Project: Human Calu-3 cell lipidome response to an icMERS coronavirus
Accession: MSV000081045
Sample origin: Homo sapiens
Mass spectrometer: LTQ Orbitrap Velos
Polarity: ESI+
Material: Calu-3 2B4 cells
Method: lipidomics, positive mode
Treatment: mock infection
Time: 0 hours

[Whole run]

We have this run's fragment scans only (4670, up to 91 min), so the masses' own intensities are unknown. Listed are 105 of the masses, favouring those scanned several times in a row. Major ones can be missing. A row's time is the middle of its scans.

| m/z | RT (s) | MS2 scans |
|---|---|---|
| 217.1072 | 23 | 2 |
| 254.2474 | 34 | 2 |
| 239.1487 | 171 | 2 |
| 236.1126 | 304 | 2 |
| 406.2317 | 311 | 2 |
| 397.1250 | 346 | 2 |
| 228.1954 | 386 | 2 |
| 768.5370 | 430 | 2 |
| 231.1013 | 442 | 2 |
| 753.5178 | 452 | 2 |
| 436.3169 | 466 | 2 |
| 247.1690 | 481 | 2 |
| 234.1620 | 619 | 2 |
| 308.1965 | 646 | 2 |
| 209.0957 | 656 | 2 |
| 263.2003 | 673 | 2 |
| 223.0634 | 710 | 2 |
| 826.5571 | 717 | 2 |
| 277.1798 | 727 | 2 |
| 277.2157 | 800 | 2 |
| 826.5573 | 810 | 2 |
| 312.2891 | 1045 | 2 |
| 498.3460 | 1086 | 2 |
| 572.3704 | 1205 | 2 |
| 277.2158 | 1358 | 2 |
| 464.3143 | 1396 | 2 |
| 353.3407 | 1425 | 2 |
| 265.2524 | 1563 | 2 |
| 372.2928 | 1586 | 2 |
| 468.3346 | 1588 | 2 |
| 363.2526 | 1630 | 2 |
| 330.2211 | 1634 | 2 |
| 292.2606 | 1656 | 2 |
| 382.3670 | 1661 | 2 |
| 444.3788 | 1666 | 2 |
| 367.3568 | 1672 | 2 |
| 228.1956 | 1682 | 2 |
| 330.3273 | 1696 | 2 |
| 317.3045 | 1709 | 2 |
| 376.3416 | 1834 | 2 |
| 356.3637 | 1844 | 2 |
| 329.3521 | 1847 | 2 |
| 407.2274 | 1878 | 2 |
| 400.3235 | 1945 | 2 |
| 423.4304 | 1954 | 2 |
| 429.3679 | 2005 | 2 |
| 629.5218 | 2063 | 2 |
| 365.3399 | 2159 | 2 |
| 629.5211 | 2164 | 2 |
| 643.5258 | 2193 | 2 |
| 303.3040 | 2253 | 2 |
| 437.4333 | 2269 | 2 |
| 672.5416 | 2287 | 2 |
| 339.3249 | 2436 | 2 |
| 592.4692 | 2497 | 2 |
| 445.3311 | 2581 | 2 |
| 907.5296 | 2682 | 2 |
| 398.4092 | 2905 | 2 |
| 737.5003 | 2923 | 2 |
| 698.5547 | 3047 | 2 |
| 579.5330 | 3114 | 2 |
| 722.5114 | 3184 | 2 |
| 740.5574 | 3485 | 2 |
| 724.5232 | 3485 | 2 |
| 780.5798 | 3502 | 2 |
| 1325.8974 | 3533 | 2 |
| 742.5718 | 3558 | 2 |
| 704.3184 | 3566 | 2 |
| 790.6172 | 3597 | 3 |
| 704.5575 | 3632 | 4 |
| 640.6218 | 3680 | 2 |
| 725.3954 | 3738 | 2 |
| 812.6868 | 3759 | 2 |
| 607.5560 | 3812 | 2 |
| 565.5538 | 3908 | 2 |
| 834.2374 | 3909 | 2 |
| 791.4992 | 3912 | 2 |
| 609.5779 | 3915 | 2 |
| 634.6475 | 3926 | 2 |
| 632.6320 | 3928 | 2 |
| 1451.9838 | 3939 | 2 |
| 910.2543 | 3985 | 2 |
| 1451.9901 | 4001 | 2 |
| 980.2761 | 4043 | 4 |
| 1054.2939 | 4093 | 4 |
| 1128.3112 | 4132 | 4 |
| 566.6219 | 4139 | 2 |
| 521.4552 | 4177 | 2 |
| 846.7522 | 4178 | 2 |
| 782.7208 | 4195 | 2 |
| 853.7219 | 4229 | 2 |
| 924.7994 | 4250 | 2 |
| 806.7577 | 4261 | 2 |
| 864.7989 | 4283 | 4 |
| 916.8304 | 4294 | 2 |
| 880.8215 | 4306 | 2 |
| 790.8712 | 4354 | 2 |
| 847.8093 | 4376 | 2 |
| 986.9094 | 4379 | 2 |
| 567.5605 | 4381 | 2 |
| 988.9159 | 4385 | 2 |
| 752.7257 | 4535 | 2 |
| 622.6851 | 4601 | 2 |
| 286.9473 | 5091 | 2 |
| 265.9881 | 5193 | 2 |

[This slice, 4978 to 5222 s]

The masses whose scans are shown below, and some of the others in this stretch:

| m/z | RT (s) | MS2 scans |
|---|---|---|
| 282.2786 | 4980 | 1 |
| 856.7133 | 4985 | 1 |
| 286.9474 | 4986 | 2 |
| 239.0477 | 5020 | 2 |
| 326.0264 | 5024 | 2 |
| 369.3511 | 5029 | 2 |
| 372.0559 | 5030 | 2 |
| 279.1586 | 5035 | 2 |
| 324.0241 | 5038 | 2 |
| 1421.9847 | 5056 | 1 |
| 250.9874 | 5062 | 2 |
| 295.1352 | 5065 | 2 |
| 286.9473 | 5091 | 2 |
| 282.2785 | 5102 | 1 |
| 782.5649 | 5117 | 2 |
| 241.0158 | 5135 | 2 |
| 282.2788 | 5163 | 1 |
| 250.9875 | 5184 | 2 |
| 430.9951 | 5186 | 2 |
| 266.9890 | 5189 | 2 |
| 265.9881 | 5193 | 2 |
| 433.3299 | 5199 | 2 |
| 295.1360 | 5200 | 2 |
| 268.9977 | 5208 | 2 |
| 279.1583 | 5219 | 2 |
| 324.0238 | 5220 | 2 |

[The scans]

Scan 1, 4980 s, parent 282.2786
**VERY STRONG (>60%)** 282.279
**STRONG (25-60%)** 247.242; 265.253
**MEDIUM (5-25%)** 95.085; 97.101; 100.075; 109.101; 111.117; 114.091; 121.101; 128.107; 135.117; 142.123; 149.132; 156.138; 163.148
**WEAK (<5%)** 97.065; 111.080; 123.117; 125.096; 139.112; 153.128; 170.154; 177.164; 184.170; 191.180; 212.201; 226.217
Lipid FA 18:1 amide (C18H35NO, [M+H]+), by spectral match. (fatty acid amide).
Peak assignments: 282.279: C18H36NO+ precursor; 265.253: C18H33O+ (loss of NH3); 247.242: C18H31+ (loss of H2O + NH3); 226.217: C14H28NO+ (loss of C4H8); 212.201: C13H26NO+ (loss of C5H10); 184.170: C11H22NO+ (loss of C7H14); 170.154: C10H20NO+; 156.138: C9H18NO+; 153.128: C10H17O+; 149.132: C11H17+; 142.123: C8H16NO+; 139.112: C9H15O+; 135.117: C10H15+; 128.107: C7H14NO+; 125.096: C8H13O+; 123.117: C9H15+; 121.101: C9H13+; 114.091: C6H12NO+; 111.117: C8H15+; 111.080: C7H11O+; 109.101: C8H13+; 100.075: C5H10NO+; 97.101: C7H13+; 97.065: C6H9O+; 95.085: C7H11+

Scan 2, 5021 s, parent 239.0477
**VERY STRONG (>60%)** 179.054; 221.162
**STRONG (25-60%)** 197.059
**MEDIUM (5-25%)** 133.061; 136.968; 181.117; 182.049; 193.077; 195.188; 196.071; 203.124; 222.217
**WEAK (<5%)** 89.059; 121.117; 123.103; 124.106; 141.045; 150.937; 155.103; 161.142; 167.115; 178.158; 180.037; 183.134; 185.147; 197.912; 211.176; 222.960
Likely inorganic or metal-containing ion. A better scan would help confirm this. Confidence 0.78.

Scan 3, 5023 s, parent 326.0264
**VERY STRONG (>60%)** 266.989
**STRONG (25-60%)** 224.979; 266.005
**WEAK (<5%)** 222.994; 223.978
Losses from the precursor: C2H4O2 to 266.005. Formula candidates: C14H7F3NO5+ 0.29; C12H12N3O4S2+ 0.25.

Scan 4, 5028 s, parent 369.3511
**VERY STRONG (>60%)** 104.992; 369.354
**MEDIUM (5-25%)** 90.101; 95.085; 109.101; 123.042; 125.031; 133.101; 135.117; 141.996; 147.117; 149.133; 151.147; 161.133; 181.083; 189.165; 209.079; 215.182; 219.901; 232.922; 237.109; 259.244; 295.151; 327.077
Small ions: 161.133 C12H17+, 149.133 C11H17+, 147.117 C11H15+, 135.117 C10H15+, 133.101 C10H13+, 109.101 C8H13+, 95.085 C7H11+.

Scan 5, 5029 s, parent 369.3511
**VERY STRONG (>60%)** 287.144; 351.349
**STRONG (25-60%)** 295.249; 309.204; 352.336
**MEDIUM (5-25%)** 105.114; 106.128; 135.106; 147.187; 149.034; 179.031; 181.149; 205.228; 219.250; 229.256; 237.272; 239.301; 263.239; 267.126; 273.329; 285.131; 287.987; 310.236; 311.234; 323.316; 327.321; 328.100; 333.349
Small ions: 105.114 C3H13N4+.

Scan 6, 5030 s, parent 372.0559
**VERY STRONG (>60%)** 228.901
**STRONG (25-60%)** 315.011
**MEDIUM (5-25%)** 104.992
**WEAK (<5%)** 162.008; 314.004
Likely inorganic or metal-containing ion. A better scan would help confirm this. Confidence 0.78.

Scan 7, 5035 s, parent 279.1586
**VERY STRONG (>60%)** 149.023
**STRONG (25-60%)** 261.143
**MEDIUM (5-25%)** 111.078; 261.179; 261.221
C16H23O4+; most likely C16H22O4 as [M+H]+. No structure assigned. Confidence 0.77. Class: Benzene and substituted derivatives.
Structure candidates for C16H22O4 [M+H]+, most likely first: Octyl hydrogen phthalate, CCCCCCCCOC(=O)c1ccccc1C(=O)O (0.26); Dibutyl phthalate, CCCCOC(=O)c1ccccc1C(=O)OCCCC (0.04); MEHP, CCCCC(CC)COC(=O)c1ccccc1C(=O)O (0.04); other (0.66)
Peak assignments: 149.023: C8H5O3+

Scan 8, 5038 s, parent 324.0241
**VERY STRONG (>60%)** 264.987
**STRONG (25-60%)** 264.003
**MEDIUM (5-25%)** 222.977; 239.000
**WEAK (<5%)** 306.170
Losses from the precursor: C2H4O2 to 264.003. Formula candidates: C11H12NNaO7P+ 0.28.

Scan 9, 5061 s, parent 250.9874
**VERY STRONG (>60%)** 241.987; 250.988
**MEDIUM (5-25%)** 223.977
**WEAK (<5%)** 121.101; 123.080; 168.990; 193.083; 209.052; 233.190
Likely inorganic or metal-containing ion. Confidence 0.80.

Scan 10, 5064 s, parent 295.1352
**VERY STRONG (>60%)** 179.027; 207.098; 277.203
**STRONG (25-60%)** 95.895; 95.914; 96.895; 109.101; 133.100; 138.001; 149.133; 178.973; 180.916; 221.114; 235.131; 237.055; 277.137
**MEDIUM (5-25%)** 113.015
Small ions: 149.133 C11H17+, 109.101 C8H13+.

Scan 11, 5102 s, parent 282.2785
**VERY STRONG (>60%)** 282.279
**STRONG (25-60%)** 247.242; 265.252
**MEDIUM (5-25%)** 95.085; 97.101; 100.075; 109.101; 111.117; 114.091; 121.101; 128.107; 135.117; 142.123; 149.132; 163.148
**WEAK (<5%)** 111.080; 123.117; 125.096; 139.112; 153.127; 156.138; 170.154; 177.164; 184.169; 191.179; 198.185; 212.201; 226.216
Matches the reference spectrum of FA 18:1 amide: C18H35NO, ion [M+H]+. The chain is known only by its carbons and double bonds. Compound class: fatty acid amide.
Peak assignments: 282.279: C18H36NO+ precursor; 265.252: C18H33O+ (loss of NH3); 247.242: C18H31+ (loss of H2O + NH3); 226.216: C14H28NO+ (loss of C4H8); 212.201: C13H26NO+ (loss of C5H10); 198.185: C12H24NO+ (loss of C6H12); 184.169: C11H22NO+ (loss of C7H14); 170.154: C10H20NO+; 156.138: C9H18NO+; 153.127: C10H17O+; 149.132: C11H17+; 142.123: C8H16NO+; 139.112: C9H15O+; 135.117: C10H15+; 128.107: C7H14NO+; 125.096: C8H13O+; 123.117: C9H15+; 121.101: C9H13+; 114.091: C6H12NO+; 111.117: C8H15+; 111.080: C7H11O+; 109.101: C8H13+; 100.075: C5H10NO+; 97.101: C7H13+; 95.085: C7H11+

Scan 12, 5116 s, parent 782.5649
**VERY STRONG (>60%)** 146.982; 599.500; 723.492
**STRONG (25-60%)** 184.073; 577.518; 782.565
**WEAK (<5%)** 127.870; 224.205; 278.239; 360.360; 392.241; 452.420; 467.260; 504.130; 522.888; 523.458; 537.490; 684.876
[M+Na]+ of PC 34:1, C42H82NO8P. Confidence 0.97.
Peak assignments: 782.565: C42H82NNaO8P+ precursor; 723.492: C39H73NaO8P+ (loss of C3H9N); 599.500: C37H68NaO4+; 146.982: C2H5NaO4P+

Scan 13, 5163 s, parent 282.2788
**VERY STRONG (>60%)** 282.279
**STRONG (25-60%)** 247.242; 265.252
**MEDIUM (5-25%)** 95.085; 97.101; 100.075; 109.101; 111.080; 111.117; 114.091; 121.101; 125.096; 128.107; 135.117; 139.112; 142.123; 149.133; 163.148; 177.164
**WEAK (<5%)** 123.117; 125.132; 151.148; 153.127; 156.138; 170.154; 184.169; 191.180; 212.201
Lipid FA 18:1 amide (C18H35NO, [M+H]+), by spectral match. Class: fatty acid amide.
Peak assignments: 282.279: C18H36NO+ precursor; 265.252: C18H33O+ (loss of NH3); 247.242: C18H31+ (loss of H2O + NH3); 212.201: C13H26NO+ (loss of C5H10); 184.169: C11H22NO+ (loss of C7H14); 170.154: C10H20NO+; 156.138: C9H18NO+; 153.127: C10H17O+; 151.148: C11H19+; 149.133: C11H17+; 142.123: C8H16NO+; 139.112: C9H15O+; 135.117: C10H15+; 128.107: C7H14NO+; 125.132: C9H17+; 125.096: C8H13O+; 123.117: C9H15+; 121.101: C9H13+; 114.091: C6H12NO+; 111.117: C8H15+; 111.080: C7H11O+; 109.101: C8H13+; 100.075: C5H10NO+; 97.101: C7H13+; 95.085: C7H11+

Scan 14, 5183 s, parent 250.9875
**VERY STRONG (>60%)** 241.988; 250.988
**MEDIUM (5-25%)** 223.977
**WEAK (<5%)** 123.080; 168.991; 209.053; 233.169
Likely inorganic or metal-containing ion. Confidence 0.80.

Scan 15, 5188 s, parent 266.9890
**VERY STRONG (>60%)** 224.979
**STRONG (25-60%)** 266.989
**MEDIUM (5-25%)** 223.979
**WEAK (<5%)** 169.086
Likely inorganic or metal-containing ion. Confidence 0.80.

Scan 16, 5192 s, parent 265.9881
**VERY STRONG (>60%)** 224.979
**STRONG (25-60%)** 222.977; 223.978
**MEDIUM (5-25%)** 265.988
Likely inorganic or metal-containing ion. Confidence 0.80.

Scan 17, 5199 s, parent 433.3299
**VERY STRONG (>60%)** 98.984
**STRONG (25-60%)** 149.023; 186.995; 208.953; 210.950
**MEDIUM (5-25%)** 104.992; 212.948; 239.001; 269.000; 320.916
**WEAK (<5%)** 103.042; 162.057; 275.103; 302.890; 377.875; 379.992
Best ion formula, uncertain: C27H45O4+. A better scan would help confirm this. Some main peaks are unassigned, so the spectrum may be mixed.

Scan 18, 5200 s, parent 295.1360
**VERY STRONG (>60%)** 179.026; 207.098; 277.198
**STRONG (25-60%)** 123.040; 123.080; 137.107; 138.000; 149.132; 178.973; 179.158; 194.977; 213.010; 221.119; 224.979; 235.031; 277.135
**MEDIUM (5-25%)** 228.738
Small ions: 149.132 C11H17+, 137.107 C8H13N2+.

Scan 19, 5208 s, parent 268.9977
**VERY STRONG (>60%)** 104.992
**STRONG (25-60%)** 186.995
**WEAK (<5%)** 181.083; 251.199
Reads as salt cluster ion (C6H9O6Na4+). Confidence 0.97.

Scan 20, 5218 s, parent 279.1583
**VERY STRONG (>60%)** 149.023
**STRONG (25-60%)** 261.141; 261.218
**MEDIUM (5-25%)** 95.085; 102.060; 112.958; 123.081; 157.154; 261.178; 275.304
C16H23O4+; most likely C16H22O4 as [M+H]+. No structure assigned.

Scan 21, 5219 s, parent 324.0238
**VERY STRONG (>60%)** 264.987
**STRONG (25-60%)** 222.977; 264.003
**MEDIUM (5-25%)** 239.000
Losses from the precursor: C2H4O2 to 264.003. Formula candidates: C8H16KNO8P+ 0.55. The first would be C8H16NO8P as [M+K]+. Under C8H16KNO8P+: assigned product ions: 264.987 C6H11KO7P+, 264.003 C6H12KNO6P+, 222.977 C4H9KO6P+.

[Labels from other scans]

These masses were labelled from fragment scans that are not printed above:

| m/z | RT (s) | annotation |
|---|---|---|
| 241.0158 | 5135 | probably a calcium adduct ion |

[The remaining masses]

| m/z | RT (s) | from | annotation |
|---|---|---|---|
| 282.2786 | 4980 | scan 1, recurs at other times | putatively FA 18:1 amide, C18H35NO [M+H]+, usually a lab contaminant (perhaps background, or a peak's tail) |
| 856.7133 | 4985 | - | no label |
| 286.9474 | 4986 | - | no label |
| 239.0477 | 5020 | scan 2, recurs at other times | probably an inorganic or metal-containing ion (perhaps background, or a peak's tail) |
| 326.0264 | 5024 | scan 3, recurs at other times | no label (perhaps background, or a peak's tail) |
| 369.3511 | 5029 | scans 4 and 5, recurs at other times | no label (perhaps background, or a peak's tail) |
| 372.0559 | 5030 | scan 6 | probably an inorganic or metal-containing ion |
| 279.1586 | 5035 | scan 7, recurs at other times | probably C16H22O4 [M+H]+ (perhaps background, or a peak's tail) |
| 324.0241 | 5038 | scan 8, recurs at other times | no label (perhaps background, or a peak's tail) |
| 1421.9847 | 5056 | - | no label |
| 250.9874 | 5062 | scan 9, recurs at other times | probably an inorganic or metal-containing ion (perhaps background, or a peak's tail) |
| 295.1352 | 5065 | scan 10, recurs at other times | no label (perhaps background, or a peak's tail) |
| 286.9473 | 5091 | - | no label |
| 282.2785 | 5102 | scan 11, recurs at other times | putatively FA 18:1 amide, C18H35NO [M+H]+, usually a lab contaminant (perhaps background, or a peak's tail) |
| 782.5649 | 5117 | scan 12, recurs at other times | PC 34:1, C42H82NO8P [M+Na]+ (perhaps background, or a peak's tail) |
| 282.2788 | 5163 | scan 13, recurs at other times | putatively FA 18:1 amide, C18H35NO [M+H]+, usually a lab contaminant (perhaps background, or a peak's tail) |
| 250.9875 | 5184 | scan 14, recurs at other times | probably an inorganic or metal-containing ion (perhaps background, or a peak's tail) |
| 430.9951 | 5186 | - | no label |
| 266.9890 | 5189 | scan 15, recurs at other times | probably an inorganic or metal-containing ion (perhaps background, or a peak's tail) |
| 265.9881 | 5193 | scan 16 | probably an inorganic or metal-containing ion |
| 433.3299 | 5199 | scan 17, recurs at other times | tentatively C27H45O4+ (the spectrum may be mixed) (perhaps background, or a peak's tail) |
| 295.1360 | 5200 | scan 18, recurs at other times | no label (perhaps background, or a peak's tail) |
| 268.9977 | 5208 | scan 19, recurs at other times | probably a salt cluster ion (perhaps background, or a peak's tail) |
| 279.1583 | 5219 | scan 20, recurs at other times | probably C16H22O4 [M+H]+ (perhaps background, or a peak's tail) |
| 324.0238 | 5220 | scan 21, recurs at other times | no label (perhaps background, or a peak's tail) |